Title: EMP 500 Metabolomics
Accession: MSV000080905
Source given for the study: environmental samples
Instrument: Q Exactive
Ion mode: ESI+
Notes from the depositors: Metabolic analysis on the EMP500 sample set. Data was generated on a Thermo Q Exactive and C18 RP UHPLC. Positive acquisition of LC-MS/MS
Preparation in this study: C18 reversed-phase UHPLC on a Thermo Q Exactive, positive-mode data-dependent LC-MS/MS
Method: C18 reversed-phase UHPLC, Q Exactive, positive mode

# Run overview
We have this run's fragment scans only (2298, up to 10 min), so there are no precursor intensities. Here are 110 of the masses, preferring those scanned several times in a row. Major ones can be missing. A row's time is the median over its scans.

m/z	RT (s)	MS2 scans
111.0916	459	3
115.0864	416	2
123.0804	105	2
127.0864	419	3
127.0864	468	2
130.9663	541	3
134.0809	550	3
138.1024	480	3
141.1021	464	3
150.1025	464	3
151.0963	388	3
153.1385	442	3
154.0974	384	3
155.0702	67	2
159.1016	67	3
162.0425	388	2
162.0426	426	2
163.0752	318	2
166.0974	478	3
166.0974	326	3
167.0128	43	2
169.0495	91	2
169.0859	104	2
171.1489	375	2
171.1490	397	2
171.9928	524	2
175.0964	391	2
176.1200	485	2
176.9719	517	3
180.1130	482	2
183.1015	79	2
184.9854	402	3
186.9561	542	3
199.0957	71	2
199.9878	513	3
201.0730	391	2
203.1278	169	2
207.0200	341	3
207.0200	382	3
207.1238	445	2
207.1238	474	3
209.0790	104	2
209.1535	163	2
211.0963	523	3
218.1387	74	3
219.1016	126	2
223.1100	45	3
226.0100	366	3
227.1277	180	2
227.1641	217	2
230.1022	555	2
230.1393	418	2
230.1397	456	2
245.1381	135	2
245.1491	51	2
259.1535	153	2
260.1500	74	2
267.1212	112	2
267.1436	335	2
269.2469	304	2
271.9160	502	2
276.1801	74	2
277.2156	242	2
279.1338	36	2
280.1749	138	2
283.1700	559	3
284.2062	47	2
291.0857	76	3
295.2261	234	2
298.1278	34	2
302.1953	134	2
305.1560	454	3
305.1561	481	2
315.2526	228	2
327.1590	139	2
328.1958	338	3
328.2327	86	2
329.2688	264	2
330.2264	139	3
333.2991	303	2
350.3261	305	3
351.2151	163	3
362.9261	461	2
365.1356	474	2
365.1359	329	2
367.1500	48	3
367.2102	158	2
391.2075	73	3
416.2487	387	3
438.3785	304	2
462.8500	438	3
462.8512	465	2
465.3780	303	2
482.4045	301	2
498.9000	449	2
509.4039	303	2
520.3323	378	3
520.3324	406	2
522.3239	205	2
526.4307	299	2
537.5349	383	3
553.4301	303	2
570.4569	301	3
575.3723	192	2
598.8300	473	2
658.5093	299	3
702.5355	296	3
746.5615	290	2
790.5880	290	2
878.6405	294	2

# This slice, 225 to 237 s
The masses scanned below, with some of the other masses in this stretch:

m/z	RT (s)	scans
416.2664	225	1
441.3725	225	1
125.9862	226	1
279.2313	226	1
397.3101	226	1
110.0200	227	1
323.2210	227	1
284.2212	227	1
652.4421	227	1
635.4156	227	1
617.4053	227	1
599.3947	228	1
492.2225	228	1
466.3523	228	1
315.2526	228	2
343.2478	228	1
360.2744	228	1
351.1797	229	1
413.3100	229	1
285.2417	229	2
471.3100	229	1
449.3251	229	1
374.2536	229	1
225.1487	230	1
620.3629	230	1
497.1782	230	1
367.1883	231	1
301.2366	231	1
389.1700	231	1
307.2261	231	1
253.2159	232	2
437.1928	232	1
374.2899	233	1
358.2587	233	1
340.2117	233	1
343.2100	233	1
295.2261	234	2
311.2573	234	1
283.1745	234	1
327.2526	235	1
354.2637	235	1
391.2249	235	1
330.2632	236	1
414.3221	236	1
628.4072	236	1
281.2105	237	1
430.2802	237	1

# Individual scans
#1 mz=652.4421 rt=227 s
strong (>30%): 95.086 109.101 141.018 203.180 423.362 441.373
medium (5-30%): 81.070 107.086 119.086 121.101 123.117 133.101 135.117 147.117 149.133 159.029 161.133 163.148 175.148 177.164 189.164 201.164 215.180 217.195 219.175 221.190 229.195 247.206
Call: C36H62NO9+; most likely C36H58O9 as [M+NH4]+. No structure assigned. (p = 0.96).
Peak formulas, by exact mass: 81.070: C6H9+ | 95.086: C7H11+ | 107.086: C8H11+ | 109.101: C8H13+ | 119.086: C9H11+ | 121.101: C9H13+ | 123.117: C9H15+ | 133.101: C10H13+ | 135.117: C10H15+ | 141.018: C6H5O4+ | 147.117: C11H15+ | 149.133: C11H17+ | 159.029: C6H7O5+ | 161.133: C12H17+ | 163.148: C12H19+ | 175.148: C13H19+ | 177.164: C13H21+ | 189.164: C14H21+ | 201.164: C15H21+ | 203.180: C15H23+ | 215.180: C16H23+ | 217.195: C16H25+ | 219.175: C15H23O+ | 221.190: C15H25O+ | 229.195: C17H25+ | 247.206: C17H27O+ | 423.362: C30H47O+ | 441.373: C30H49O2+

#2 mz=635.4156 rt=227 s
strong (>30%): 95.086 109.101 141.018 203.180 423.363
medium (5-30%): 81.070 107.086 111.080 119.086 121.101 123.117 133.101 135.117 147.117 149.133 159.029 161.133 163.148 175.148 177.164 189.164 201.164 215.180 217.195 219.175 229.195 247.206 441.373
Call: Comes out with scan 1, and the two masses fit one molecule, C36H58O9, as [M+NH4]+ there and [M+H]+ here. The ion is then C36H59O9+.
Possible structures for C36H58O9 [M+H]+ (probability): 0.17 soyasapogenol B 3-O-beta-glucuronide, CC1(C)CC(O)C2(C)CCC3(C)C(=CCC4C5(C)CCC(OC6OC(C(=O)O)C(O)C(O)C6O)C(C)(CO)C5CCC43C)C2C1 | 0.83 other
Peak formulas, by exact mass: 81.070: C6H9+ | 95.086: C7H11+ | 107.086: C8H11+ | 109.101: C8H13+ | 111.080: C7H11O+ | 119.086: C9H11+ | 121.101: C9H13+ | 123.117: C9H15+ | 133.101: C10H13+ | 135.117: C10H15+ | 141.018: C6H5O4+ | 147.117: C11H15+ | 149.133: C11H17+ | 159.029: C6H7O5+ | 161.133: C12H17+ | 163.148: C12H19+ | 175.148: C13H19+ | 177.164: C13H21+ | 189.164: C14H21+ | 201.164: C15H21+ | 203.180: C15H23+ | 215.180: C16H23+ | 217.195: C16H25+ | 219.175: C15H23O+ | 229.195: C17H25+ | 247.206: C17H27O+ | 423.363: C30H47O+ | 441.373: C30H49O2+ (loss of C6H10O7)

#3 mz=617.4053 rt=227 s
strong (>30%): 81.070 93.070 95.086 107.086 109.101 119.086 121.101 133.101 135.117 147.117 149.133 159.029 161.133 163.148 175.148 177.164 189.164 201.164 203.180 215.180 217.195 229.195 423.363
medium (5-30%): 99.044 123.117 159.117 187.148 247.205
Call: Elutes with scan 1, and together they fit one molecule, C36H58O9, as [M+NH4]+ there and [M+H-H2O]+ here. The ion is then C36H57O8+.
Peak formulas, by exact mass: 81.070: C6H9+ | 93.070: C7H9+ | 95.086: C7H11+ | 107.086: C8H11+ | 109.101: C8H13+ | 119.086: C9H11+ | 121.101: C9H13+ | 123.117: C9H15+ | 133.101: C10H13+ | 135.117: C10H15+ | 147.117: C11H15+ | 149.133: C11H17+ | 159.029: C6H7O5+ | 159.117: C12H15+ | 161.133: C12H17+ | 163.148: C12H19+ | 175.148: C13H19+ | 177.164: C13H21+ | 187.148: C14H19+ | 189.164: C14H21+ | 201.164: C15H21+ | 203.180: C15H23+ | 215.180: C16H23+ | 217.195: C16H25+ | 229.195: C17H25+ | 247.205: C17H27O+ | 423.363: C30H47O+ (loss of C6H10O7)

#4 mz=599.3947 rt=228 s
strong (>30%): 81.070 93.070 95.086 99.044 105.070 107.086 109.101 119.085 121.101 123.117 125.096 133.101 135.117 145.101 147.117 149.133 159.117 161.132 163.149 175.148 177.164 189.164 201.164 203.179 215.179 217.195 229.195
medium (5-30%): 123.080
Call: Composition C36H55O7+; not identified further. (p = 1.00).
Peak formulas, by exact mass: 81.070: C6H9+ | 93.070: C7H9+ | 95.086: C7H11+ | 99.044: C5H7O2+ | 105.070: C8H9+ | 107.086: C8H11+ | 109.101: C8H13+ | 119.085: C9H11+ | 121.101: C9H13+ | 123.080: C8H11O+ | 123.117: C9H15+ | 125.096: C8H13O+ | 133.101: C10H13+ | 135.117: C10H15+ | 145.101: C11H13+ | 147.117: C11H15+ | 149.133: C11H17+ | 159.117: C12H15+ | 161.132: C12H17+ | 163.149: C12H19+ | 175.148: C13H19+ | 177.164: C13H21+ | 189.164: C14H21+ | 201.164: C15H21+ | 203.179: C15H23+ | 215.179: C16H23+ | 217.195: C16H25+ | 229.195: C17H25+

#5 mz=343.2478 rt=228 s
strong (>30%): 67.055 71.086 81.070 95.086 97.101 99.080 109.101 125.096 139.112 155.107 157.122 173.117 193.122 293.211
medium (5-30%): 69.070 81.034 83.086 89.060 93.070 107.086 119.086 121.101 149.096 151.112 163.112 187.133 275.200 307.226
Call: Tentatively the lipid FA 18:2;O3 methyl ester (C19H34O5, [M+H]+). (p = 0.51).
Peak formulas, by exact mass: 67.055: C5H7+ | 69.070: C5H9+ | 71.086: C5H11+ | 81.034: C5H5O+ | 81.070: C6H9+ | 83.086: C6H11+ | 93.070: C7H9+ | 95.086: C7H11+ | 97.101: C7H13+ | 99.080: C6H11O+ | 107.086: C8H11+ | 109.101: C8H13+ | 119.086: C9H11+ | 121.101: C9H13+ | 125.096: C8H13O+ | 139.112: C9H15O+ | 149.096: C10H13O+ | 151.112: C10H15O+ (loss of C9H20O4) | 155.107: C9H15O2+ (loss of C10H20O3) | 157.122: C9H17O2+ (loss of C10H18O3) | 163.112: C11H15O+ | 173.117: C9H17O3+ (loss of C10H18O2) | 187.133: C10H19O3+ (loss of C9H16O2) | 275.200: C18H27O2+ | 293.211: C18H29O3+ | 307.226: C19H31O3+ (loss of 2 H2O)

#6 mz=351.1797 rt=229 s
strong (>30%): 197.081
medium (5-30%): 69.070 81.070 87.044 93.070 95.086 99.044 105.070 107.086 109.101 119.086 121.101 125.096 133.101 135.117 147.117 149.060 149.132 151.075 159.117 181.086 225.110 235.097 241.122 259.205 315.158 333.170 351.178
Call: Best ion formula, uncertain: C19H27O6+. (p = 0.53).
Peak formulas, by exact mass: 69.070: C5H9+ | 81.070: C6H9+ | 87.044: C4H7O2+ | 93.070: C7H9+ | 95.086: C7H11+ | 99.044: C5H7O2+ | 105.070: C8H9+ | 107.086: C8H11+ | 109.101: C8H13+ | 119.086: C9H11+ | 121.101: C9H13+ | 125.096: C8H13O+ | 133.101: C10H13+ | 135.117: C10H15+ | 147.117: C11H15+ | 149.060: C9H9O2+ | 149.132: C11H17+ | 151.075: C9H11O2+ | 159.117: C12H15+ (loss of C7H12O6) | 181.086: C10H13O3+ (loss of C9H14O3) | 197.081: C10H13O4+ (loss of C9H14O2) | 235.097: C13H15O4+ (loss of C6H12O2) | 241.122: C16H17O2+ | 315.158: C19H23O4+ (loss of 2 H2O) | 333.170: C19H25O5+ (loss of H2O) | 351.178: C19H27O6+ precursor

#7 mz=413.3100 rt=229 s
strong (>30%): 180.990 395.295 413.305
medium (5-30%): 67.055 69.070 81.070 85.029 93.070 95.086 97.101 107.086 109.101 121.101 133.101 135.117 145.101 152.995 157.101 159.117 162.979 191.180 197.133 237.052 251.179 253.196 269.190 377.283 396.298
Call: Small ions: 159.117 C12H15+, 157.101 C12H13+, 145.101 C11H13+, 135.117 C10H15+, 133.101 C10H13+, 121.101 C9H13+, 109.101 C8H13+, 107.086 C8H11+, 97.101 C7H13+, 95.086 C7H11+, 93.070 C7H9+, 85.029 C4H5O2+, 81.070 C6H9+, 69.070 C5H9+, 67.055 C5H7+.

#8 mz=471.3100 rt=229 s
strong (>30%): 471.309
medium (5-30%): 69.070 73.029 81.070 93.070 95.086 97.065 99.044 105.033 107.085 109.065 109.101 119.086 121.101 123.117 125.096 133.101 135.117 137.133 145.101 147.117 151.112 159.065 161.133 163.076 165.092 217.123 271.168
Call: Composition C27H44NaO5+; not identified further. (p = 0.92). Likely class: Steroids and steroid derivatives. This ion alone may not settle the call.
Peak formulas, by exact mass: 69.070: C5H9+ | 73.029: C3H5O2+ | 81.070: C6H9+ | 93.070: C7H9+ | 95.086: C7H11+ | 97.065: C6H9O+ | 99.044: C5H7O2+ | 105.033: C7H5O+ | 107.085: C8H11+ | 109.065: C7H9O+ | 109.101: C8H13+ | 119.086: C9H11+ | 121.101: C9H13+ | 123.117: C9H15+ | 125.096: C8H13O+ | 133.101: C10H13+ | 135.117: C10H15+ | 137.133: C10H17+ | 145.101: C11H13+ | 147.117: C11H15+ | 151.112: C10H15O+ | 159.065: C7H11O4+ | 161.133: C12H17+ | 163.076: C10H11O2+ | 165.092: C10H13O2+ | 217.123: C14H17O2+ | 471.309: C27H44NaO5+ precursor

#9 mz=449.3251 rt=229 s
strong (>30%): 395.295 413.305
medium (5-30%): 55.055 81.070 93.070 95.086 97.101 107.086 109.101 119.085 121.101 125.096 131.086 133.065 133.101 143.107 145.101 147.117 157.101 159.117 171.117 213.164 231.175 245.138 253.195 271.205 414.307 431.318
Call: Composition C27H45O5+; not identified further. (p = 0.99). Likely class: Steroids and steroid derivatives.
Peak formulas, by exact mass: 55.055: C4H7+ | 81.070: C6H9+ | 93.070: C7H9+ | 95.086: C7H11+ | 97.101: C7H13+ | 107.086: C8H11+ | 109.101: C8H13+ | 119.085: C9H11+ | 121.101: C9H13+ | 125.096: C8H13O+ | 131.086: C10H11+ | 133.065: C9H9O+ | 133.101: C10H13+ | 143.107: C8H15O2+ | 145.101: C11H13+ | 147.117: C11H15+ | 157.101: C12H13+ | 159.117: C12H15+ | 171.117: C13H15+ | 213.164: C16H21+ | 231.175: C16H23O+ | 245.138: C12H21O5+ | 271.205: C19H27O+ (loss of C8H18O4) | 395.295: C27H39O2+ (loss of 3 H2O) | 413.305: C27H41O3+ (loss of 2 H2O) | 431.318: C27H43O4+ (loss of H2O)

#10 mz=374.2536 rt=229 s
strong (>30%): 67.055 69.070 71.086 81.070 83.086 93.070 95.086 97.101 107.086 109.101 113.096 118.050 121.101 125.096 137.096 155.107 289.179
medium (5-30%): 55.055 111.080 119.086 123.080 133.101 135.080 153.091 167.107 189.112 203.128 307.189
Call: Best ion formula, uncertain: C19H36NO6+. (p = 0.59).
Peak formulas, by exact mass: 55.055: C4H7+ | 67.055: C5H7+ | 69.070: C5H9+ | 71.086: C5H11+ | 81.070: C6H9+ | 83.086: C6H11+ | 93.070: C7H9+ | 95.086: C7H11+ | 97.101: C7H13+ | 107.086: C8H11+ | 109.101: C8H13+ | 111.080: C7H11O+ | 113.096: C7H13O+ | 118.050: C4H8NO3+ | 119.086: C9H11+ | 121.101: C9H13+ | 123.080: C8H11O+ | 125.096: C8H13O+ | 133.101: C10H13+ | 135.080: C9H11O+ | 137.096: C9H13O+ | 153.091: C9H13O2+ | 155.107: C9H15O2+ | 167.107: C10H15O2+ | 189.112: C9H17O4+ (loss of C10H19NO2) | 203.128: C10H19O4+ (loss of C9H17NO2) | 289.179: C18H25O3+ | 307.189: C18H27O4+

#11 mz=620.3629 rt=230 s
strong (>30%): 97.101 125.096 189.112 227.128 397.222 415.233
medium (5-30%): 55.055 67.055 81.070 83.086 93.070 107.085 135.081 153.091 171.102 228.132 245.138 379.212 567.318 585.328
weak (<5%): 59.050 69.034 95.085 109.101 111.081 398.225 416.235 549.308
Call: Best ion formula, uncertain: C30H54NO12+.
Peak formulas, by exact mass: 55.055: C4H7+ | 67.055: C5H7+ | 81.070: C6H9+ | 83.086: C6H11+ | 93.070: C7H9+ | 95.085: C7H11+ | 97.101: C7H13+ | 107.085: C8H11+ | 109.101: C8H13+ | 125.096: C8H13O+ | 135.081: C9H11O+ | 153.091: C9H13O2+ | 171.102: C9H15O3+ | 189.112: C9H17O4+ | 227.128: C12H19O4+ | 245.138: C12H21O5+ | 397.222: C21H33O7+ | 415.233: C21H35O8+ | 567.318: C30H47O10+ (loss of 2 H2O + NH3) | 585.328: C30H49O11+ (loss of H2O + NH3)

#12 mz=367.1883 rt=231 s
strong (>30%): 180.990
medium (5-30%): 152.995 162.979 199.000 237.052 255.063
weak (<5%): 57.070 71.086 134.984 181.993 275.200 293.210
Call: C16H32O7P+; most likely C16H31O7P as [M+H]+. No structure assigned. (p = 0.94). Likely class: Organic phosphonic acids and derivatives.
Possible structures for C16H31O7P [M+H]+ (probability): 0.07 CCCCOC(=O)CC(C(=O)O)P(=O)(OCCCC)OCCCC (in silico) | 0.05 CCCCOC(=O)CC(C(=O)OCCCC)P(=O)(OCC)OCC (in silico) | 0.88 other
Peak formulas, by exact mass: 152.995: C3H6O5P+ | 162.979: C4H4O5P+ | 180.990: C4H6O6P+ (loss of C12H26O) | 199.000: C4H8O7P+ (loss of C12H24) | 237.052: C8H14O6P+ (loss of C8H18O) | 255.063: C8H16O7P+ (loss of C8H16)

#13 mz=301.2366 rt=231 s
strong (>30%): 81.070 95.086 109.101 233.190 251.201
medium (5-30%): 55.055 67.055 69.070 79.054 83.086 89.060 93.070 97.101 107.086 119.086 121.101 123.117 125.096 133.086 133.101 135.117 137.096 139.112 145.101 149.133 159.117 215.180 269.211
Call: C17H33O4+; most likely C17H32O4 as [M+H]+. No structure assigned. (p = 0.98). Likely class: Fatty Acyls.
Possible structures for C17H32O4 [M+H]+ (probability): 0.49 methyl 16-hydroxy-9-oxohexadecanoate, COC(=O)CCCCCCCC(=O)CCCCCCCO | 0.05 methyl 16-hydroxy-8-oxohexadecanoate, COC(=O)CCCCCCC(=O)CCCCCCCCO | 0.46 other
Peak formulas, by exact mass: 55.055: C4H7+ | 67.055: C5H7+ | 69.070: C5H9+ | 79.054: C6H7+ | 81.070: C6H9+ | 83.086: C6H11+ | 93.070: C7H9+ | 95.086: C7H11+ | 97.101: C7H13+ | 107.086: C8H11+ | 109.101: C8H13+ (loss of C9H20O4) | 119.086: C9H11+ | 121.101: C9H13+ | 123.117: C9H15+ (loss of C8H18O4) | 125.096: C8H13O+ (loss of C9H20O3) | 133.101: C10H13+ | 135.117: C10H15+ | 137.096: C9H13O+ | 139.112: C9H15O+ (loss of C8H18O3) | 145.101: C11H13+ | 149.133: C11H17+ | 159.117: C12H15+ | 215.180: C16H23+ | 233.190: C16H25O+ | 251.201: C16H27O2+ | 269.211: C16H29O3+ (loss of CH4O)

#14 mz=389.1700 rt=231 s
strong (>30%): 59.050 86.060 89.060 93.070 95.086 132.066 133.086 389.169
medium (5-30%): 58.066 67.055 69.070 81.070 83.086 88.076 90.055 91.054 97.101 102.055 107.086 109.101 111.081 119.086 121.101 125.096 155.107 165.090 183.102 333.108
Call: Elutes with scan 12, and the two masses fit one molecule, C16H31O7P, as [M+H]+ there and [M+Na]+ here. That would make the ion C16H31NaO7P+.
Peak formulas, by exact mass: 59.050: C3H7O+ | 67.055: C5H7+ | 69.070: C5H9+ | 81.070: C6H9+ | 83.086: C6H11+ | 89.060: C4H9O2+ | 91.054: C7H7+ | 93.070: C7H9+ | 95.086: C7H11+ | 97.101: C7H13+ | 107.086: C8H11+ | 109.101: C8H13+ | 111.081: C7H11O+ | 119.086: C9H11+ | 121.101: C9H13+ | 125.096: C8H13O+ | 133.086: C6H13O3+ | 155.107: C9H15O2+ | 165.090: C10H13O2+ | 183.102: C10H15O3+ | 333.108: C12H23NaO7P+ (loss of C4H8) | 389.169: C16H31NaO7P+ precursor

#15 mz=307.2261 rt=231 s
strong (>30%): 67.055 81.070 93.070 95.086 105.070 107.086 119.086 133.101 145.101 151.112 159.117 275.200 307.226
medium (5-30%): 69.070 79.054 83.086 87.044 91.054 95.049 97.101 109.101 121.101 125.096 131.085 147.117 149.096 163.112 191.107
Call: Elutes with scan 5, and together they fit one molecule, C19H34O5, as [M+H]+ there and [M+H-2H2O]+ here. That would make the ion C19H31O3+.
Peak formulas, by exact mass: 67.055: C5H7+ | 69.070: C5H9+ | 79.054: C6H7+ | 81.070: C6H9+ | 83.086: C6H11+ | 87.044: C4H7O2+ | 91.054: C7H7+ | 93.070: C7H9+ | 95.049: C6H7O+ | 95.086: C7H11+ | 97.101: C7H13+ | 105.070: C8H9+ | 107.086: C8H11+ | 109.101: C8H13+ (loss of C11H18O3) | 119.086: C9H11+ (loss of C10H20O3) | 121.101: C9H13+ (loss of C10H18O3) | 125.096: C8H13O+ (loss of C11H18O2) | 131.085: C10H11+ (loss of C9H20O3) | 133.101: C10H13+ (loss of C9H18O3) | 145.101: C11H13+ (loss of C8H18O3) | 147.117: C11H15+ (loss of C8H16O3) | 149.096: C10H13O+ (loss of C9H18O2) | 151.112: C10H15O+ (loss of C9H16O2) | 159.117: C12H15+ (loss of C7H16O3) | 163.112: C11H15O+ (loss of C8H16O2) | 191.107: C12H15O2+ (loss of C7H16O) | 275.200: C18H27O2+ (loss of CH4O) | 307.226: C19H31O3+ precursor

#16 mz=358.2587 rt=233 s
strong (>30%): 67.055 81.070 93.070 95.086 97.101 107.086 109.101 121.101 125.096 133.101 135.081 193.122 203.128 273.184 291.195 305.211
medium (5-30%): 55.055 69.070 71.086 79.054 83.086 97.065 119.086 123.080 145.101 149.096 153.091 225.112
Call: C19H36NO5+; most likely C19H32O5 as [M+NH4]+. No structure assigned. (p = 0.97). Likely class: Fatty Acyls.
Peak formulas, by exact mass: 55.055: C4H7+ | 67.055: C5H7+ | 69.070: C5H9+ | 71.086: C5H11+ | 79.054: C6H7+ | 81.070: C6H9+ | 83.086: C6H11+ | 93.070: C7H9+ | 95.086: C7H11+ | 97.065: C6H9O+ | 97.101: C7H13+ | 107.086: C8H11+ | 109.101: C8H13+ | 119.086: C9H11+ | 121.101: C9H13+ | 123.080: C8H11O+ | 125.096: C8H13O+ | 133.101: C10H13+ | 135.081: C9H11O+ | 145.101: C11H13+ | 149.096: C10H13O+ | 153.091: C9H13O2+ | 193.122: C12H17O2+ | 203.128: C10H19O4+ (loss of C9H17NO) | 273.184: C18H25O2+ | 291.195: C18H27O3+ | 305.211: C19H29O3+ (loss of 2 H2O + NH3)

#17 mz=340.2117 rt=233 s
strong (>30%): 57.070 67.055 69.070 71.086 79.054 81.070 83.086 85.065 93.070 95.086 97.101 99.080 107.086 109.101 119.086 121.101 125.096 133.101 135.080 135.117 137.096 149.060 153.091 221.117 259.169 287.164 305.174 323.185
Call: Composition C18H30NO5+; not identified further. (p = 0.97).
Peak formulas, by exact mass: 57.070: C4H9+ | 67.055: C5H7+ | 69.070: C5H9+ | 71.086: C5H11+ | 79.054: C6H7+ | 81.070: C6H9+ | 83.086: C6H11+ | 85.065: C5H9O+ | 93.070: C7H9+ | 95.086: C7H11+ | 97.101: C7H13+ | 99.080: C6H11O+ | 107.086: C8H11+ | 109.101: C8H13+ | 119.086: C9H11+ | 121.101: C9H13+ | 125.096: C8H13O+ | 133.101: C10H13+ | 135.080: C9H11O+ | 135.117: C10H15+ | 137.096: C9H13O+ | 149.060: C9H9O2+ (loss of C9H21NO3) | 153.091: C9H13O2+ (loss of C9H17NO3) | 221.117: C13H17O3+ (loss of C5H13NO2) | 259.169: C17H23O2+ | 287.164: C18H23O3+ (loss of 2 H2O + NH3) | 305.174: C18H25O4+ (loss of H2O + NH3) | 323.185: C18H27O5+ (loss of NH3)

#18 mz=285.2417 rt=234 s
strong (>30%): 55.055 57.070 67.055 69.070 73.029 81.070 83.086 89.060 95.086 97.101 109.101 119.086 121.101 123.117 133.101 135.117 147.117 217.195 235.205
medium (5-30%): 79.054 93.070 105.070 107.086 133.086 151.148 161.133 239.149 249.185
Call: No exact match. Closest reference: Methyl 12-hydroxyoctadecanoate, CCCCCCC(O)CCCCCCCCCCC(=O)OC ([M+H]+ 315.2894), shifted by -30.0470 (-C2H6). That gives C17H32O3 ([M+H]+). The formula is firmer than the structure.
Peak formulas, by exact mass: 55.055: C4H7+ | 57.070: C4H9+ | 67.055: C5H7+ | 69.070: C5H9+ | 79.054: C6H7+ | 81.070: C6H9+ | 83.086: C6H11+ | 93.070: C7H9+ | 95.086: C7H11+ (loss of C10H22O3) | 97.101: C7H13+ (loss of C10H20O3) | 105.070: C8H9+ | 107.086: C8H11+ | 109.101: C8H13+ (loss of C9H20O3) | 119.086: C9H11+ | 121.101: C9H13+ | 123.117: C9H15+ (loss of C8H18O3) | 133.101: C10H13+ | 135.117: C10H15+ | 147.117: C11H15+ | 151.148: C11H19+ (loss of C6H14O3) | 217.195: C16H25+ | 235.205: C16H27O+

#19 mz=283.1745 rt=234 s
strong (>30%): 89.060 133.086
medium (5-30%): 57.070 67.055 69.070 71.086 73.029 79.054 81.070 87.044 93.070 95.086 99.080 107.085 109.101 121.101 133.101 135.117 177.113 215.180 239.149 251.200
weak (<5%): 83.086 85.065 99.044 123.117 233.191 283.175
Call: [M+H]+ of C12H26O7, probably Hexaethylene glycol, OCCOCCOCCOCCOCCOCCO. (p = 0.78).
Possible structures for C12H26O7 [M+H]+ (probability): 0.78 Hexaethylene glycol, OCCOCCOCCOCCOCCOCCO | 0.04 CC(O)OCCOCCOCCOCCOCCO | 0.18 other
Peak formulas, by exact mass: 57.070: C4H9+ | 67.055: C5H7+ | 69.070: C5H9+ | 71.086: C5H11+ | 73.029: C3H5O2+ | 79.054: C6H7+ | 81.070: C6H9+ | 83.086: C6H11+ | 85.065: C5H9O+ | 87.044: C4H7O2+ | 89.060: C4H9O2+ (*CCOCCO) | 93.070: C7H9+ | 95.086: C7H11+ | 99.044: C5H7O2+ | 99.080: C6H11O+ | 107.085: C8H11+ | 109.101: C8H13+ | 121.101: C9H13+ | 123.117: C9H15+ | 133.086: C6H13O3+ (*CCOCCOCCO) | 133.101: C10H13+ | 135.117: C10H15+ | 177.113: C8H17O4+ (*CCOCCOCCOCCO) | 239.149: C10H23O6+ (loss of C2H4O) | 283.175: C12H27O7+ precursor

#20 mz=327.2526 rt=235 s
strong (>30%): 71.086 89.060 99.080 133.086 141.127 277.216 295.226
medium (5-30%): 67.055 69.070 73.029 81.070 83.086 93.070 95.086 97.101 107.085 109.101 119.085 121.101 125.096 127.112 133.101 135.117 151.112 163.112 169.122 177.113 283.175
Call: C19H35O4+; most likely C19H34O4 as [M+H]+. No structure assigned. (p = 0.95). Likely class: Fatty Acyls.
Possible structures for C19H34O4 [M+H]+ (probability): 0.09 CCCCCC(=O)CCCC(=O)CCCCCCCC(=O)OC (in silico) | 0.07 methyl 9,12-dioxooctadecanoate, CCCCCCC(=O)CCC(=O)CCCCCCCC(=O)OC | 0.84 other
Peak formulas, by exact mass: 67.055: C5H7+ | 69.070: C5H9+ | 71.086: C5H11+ | 73.029: C3H5O2+ | 81.070: C6H9+ | 83.086: C6H11+ | 93.070: C7H9+ | 95.086: C7H11+ | 97.101: C7H13+ | 99.080: C6H11O+ | 107.085: C8H11+ | 109.101: C8H13+ | 119.085: C9H11+ | 121.101: C9H13+ | 125.096: C8H13O+ | 127.112: C8H15O+ | 133.101: C10H13+ | 135.117: C10H15+ (loss of C9H20O4) | 141.127: C9H17O+ (loss of C10H18O3) | 151.112: C10H15O+ (loss of C9H20O3) | 163.112: C11H15O+ | 169.122: C10H17O2+ (loss of C9H18O2) | 277.216: C18H29O2+ | 295.226: C18H31O3+ (loss of CH4O)

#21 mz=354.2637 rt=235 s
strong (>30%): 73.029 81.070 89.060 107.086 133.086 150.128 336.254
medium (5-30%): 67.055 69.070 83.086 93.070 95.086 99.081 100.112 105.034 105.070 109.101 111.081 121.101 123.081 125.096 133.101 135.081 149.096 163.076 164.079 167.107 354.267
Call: Composition C20H36NO4+; not identified further. (p = 1.00).
Peak formulas, by exact mass: 67.055: C5H7+ | 69.070: C5H9+ | 73.029: C3H5O2+ | 81.070: C6H9+ | 83.086: C6H11+ | 93.070: C7H9+ | 95.086: C7H11+ | 99.081: C6H11O+ | 100.112: C6H14N+ | 105.034: C7H5O+ | 105.070: C8H9+ | 107.086: C8H11+ | 109.101: C8H13+ | 111.081: C7H11O+ | 121.101: C9H13+ | 123.081: C8H11O+ | 125.096: C8H13O+ | 133.101: C10H13+ | 135.081: C9H11O+ | 149.096: C10H13O+ | 150.128: C10H16N+ | 163.076: C10H11O2+ | 167.107: C10H15O2+ (loss of C10H21NO2) | 336.254: C20H34NO3+ (loss of H2O) | 354.267: C20H36NO4+ precursor

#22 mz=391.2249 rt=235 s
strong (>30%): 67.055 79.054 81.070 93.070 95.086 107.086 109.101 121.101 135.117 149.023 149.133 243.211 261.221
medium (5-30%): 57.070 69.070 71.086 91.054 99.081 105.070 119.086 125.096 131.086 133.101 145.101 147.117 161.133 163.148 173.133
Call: Best ion formula, uncertain: C21H36KO4+. This ion alone may not settle the call. (p = 0.55).
Peak formulas, by exact mass: 57.070: C4H9+ | 67.055: C5H7+ | 69.070: C5H9+ | 71.086: C5H11+ | 79.054: C6H7+ | 81.070: C6H9+ | 91.054: C7H7+ | 93.070: C7H9+ | 95.086: C7H11+ | 99.081: C6H11O+ | 105.070: C8H9+ | 107.086: C8H11+ | 109.101: C8H13+ | 119.086: C9H11+ | 121.101: C9H13+ | 125.096: C8H13O+ | 131.086: C10H11+ | 133.101: C10H13+ | 135.117: C10H15+ | 145.101: C11H13+ | 147.117: C11H15+ | 149.133: C11H17+ | 161.133: C12H17+ | 163.148: C12H19+ | 173.133: C13H17+ | 243.211: C18H27+ | 261.221: C18H29O+ (loss of C3H7KO3)

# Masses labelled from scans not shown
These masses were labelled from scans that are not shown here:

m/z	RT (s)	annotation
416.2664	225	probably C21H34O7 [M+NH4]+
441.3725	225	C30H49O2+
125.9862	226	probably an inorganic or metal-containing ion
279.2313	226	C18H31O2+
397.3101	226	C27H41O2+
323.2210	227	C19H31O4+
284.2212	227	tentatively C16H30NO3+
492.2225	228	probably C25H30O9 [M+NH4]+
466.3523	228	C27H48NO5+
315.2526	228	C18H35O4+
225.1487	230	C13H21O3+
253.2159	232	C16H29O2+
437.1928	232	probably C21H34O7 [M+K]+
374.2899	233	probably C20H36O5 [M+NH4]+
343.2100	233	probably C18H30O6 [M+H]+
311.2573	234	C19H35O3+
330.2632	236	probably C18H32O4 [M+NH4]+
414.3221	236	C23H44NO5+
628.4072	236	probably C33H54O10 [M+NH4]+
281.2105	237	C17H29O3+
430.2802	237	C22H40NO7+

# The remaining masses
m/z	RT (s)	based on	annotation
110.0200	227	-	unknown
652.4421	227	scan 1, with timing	probably [M+NH4]+ of the molecule that gives 635.4156 (C36H58O9)
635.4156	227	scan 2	probably C36H58O9 [M+H]+
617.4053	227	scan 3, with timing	probably [M+H-H2O]+ of the molecule that gives 635.4156 (C36H58O9)
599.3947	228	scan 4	C36H55O7+
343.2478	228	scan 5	tentatively FA 18:2;O3 methyl ester, C19H34O5 [M+H]+
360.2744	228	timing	probably [M+NH4]+ of the molecule that gives 343.2478 (tentatively FA 18:2;O3 methyl ester)
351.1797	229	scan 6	tentatively C19H27O6+
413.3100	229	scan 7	unknown
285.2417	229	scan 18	probably C17H32O3 [M+H]+
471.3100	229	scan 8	probably C27H44NaO5+
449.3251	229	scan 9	C27H45O5+
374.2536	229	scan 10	tentatively C19H36NO6+
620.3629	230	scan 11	tentatively C30H54NO12+
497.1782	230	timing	probably [M+Na]+ of the molecule that gives 492.2225 (C25H30O9)
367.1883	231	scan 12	probably C16H31O7P [M+H]+
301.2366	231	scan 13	probably C17H32O4 [M+H]+
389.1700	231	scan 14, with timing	probably [M+Na]+ of the molecule that gives 367.1883 (C16H31O7P)
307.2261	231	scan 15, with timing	probably [M+H-2H2O]+ of the molecule that gives 343.2478 (tentatively FA 18:2;O3 methyl ester)
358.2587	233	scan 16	probably C19H32O5 [M+NH4]+
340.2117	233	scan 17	C18H30NO5+
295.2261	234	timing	probably [M+H-H2O]+ of the molecule that gives 330.2632 (C18H32O4)
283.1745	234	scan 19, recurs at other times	likely Hexaethylene glycol, C12H26O7 [M+H]+, usually a lab contaminant (perhaps background, or a peak's tail)
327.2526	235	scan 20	probably C19H34O4 [M+H]+
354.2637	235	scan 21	C20H36NO4+
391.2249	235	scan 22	tentatively C21H36KO4+

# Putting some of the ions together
- At 227 s, 3 masses probably come from one molecule, C36H58O9: 635.4156 [M+H]+, 652.4421 [M+NH4]+ and 617.4053 [M+H-H2O]+.
- At 228 s, 2 masses probably come from one molecule, C25H30O9: 492.2225 [M+NH4]+ and 497.1782 [M+Na]+.
- At 228 s, 3 masses probably come from one molecule, tentatively FA 18:2;O3 methyl ester (C19H34O5): 343.2478 [M+H]+, 360.2744 [M+NH4]+ and 307.2261 [M+H-2H2O]+.
- At 231 s, 2 masses probably come from one molecule, C16H31O7P: 367.1883 [M+H]+ and 389.1700 [M+Na]+.
- At 236 s, 2 masses probably come from one molecule, C18H32O4: 330.2632 [M+NH4]+ and 295.2261 [M+H-H2O]+.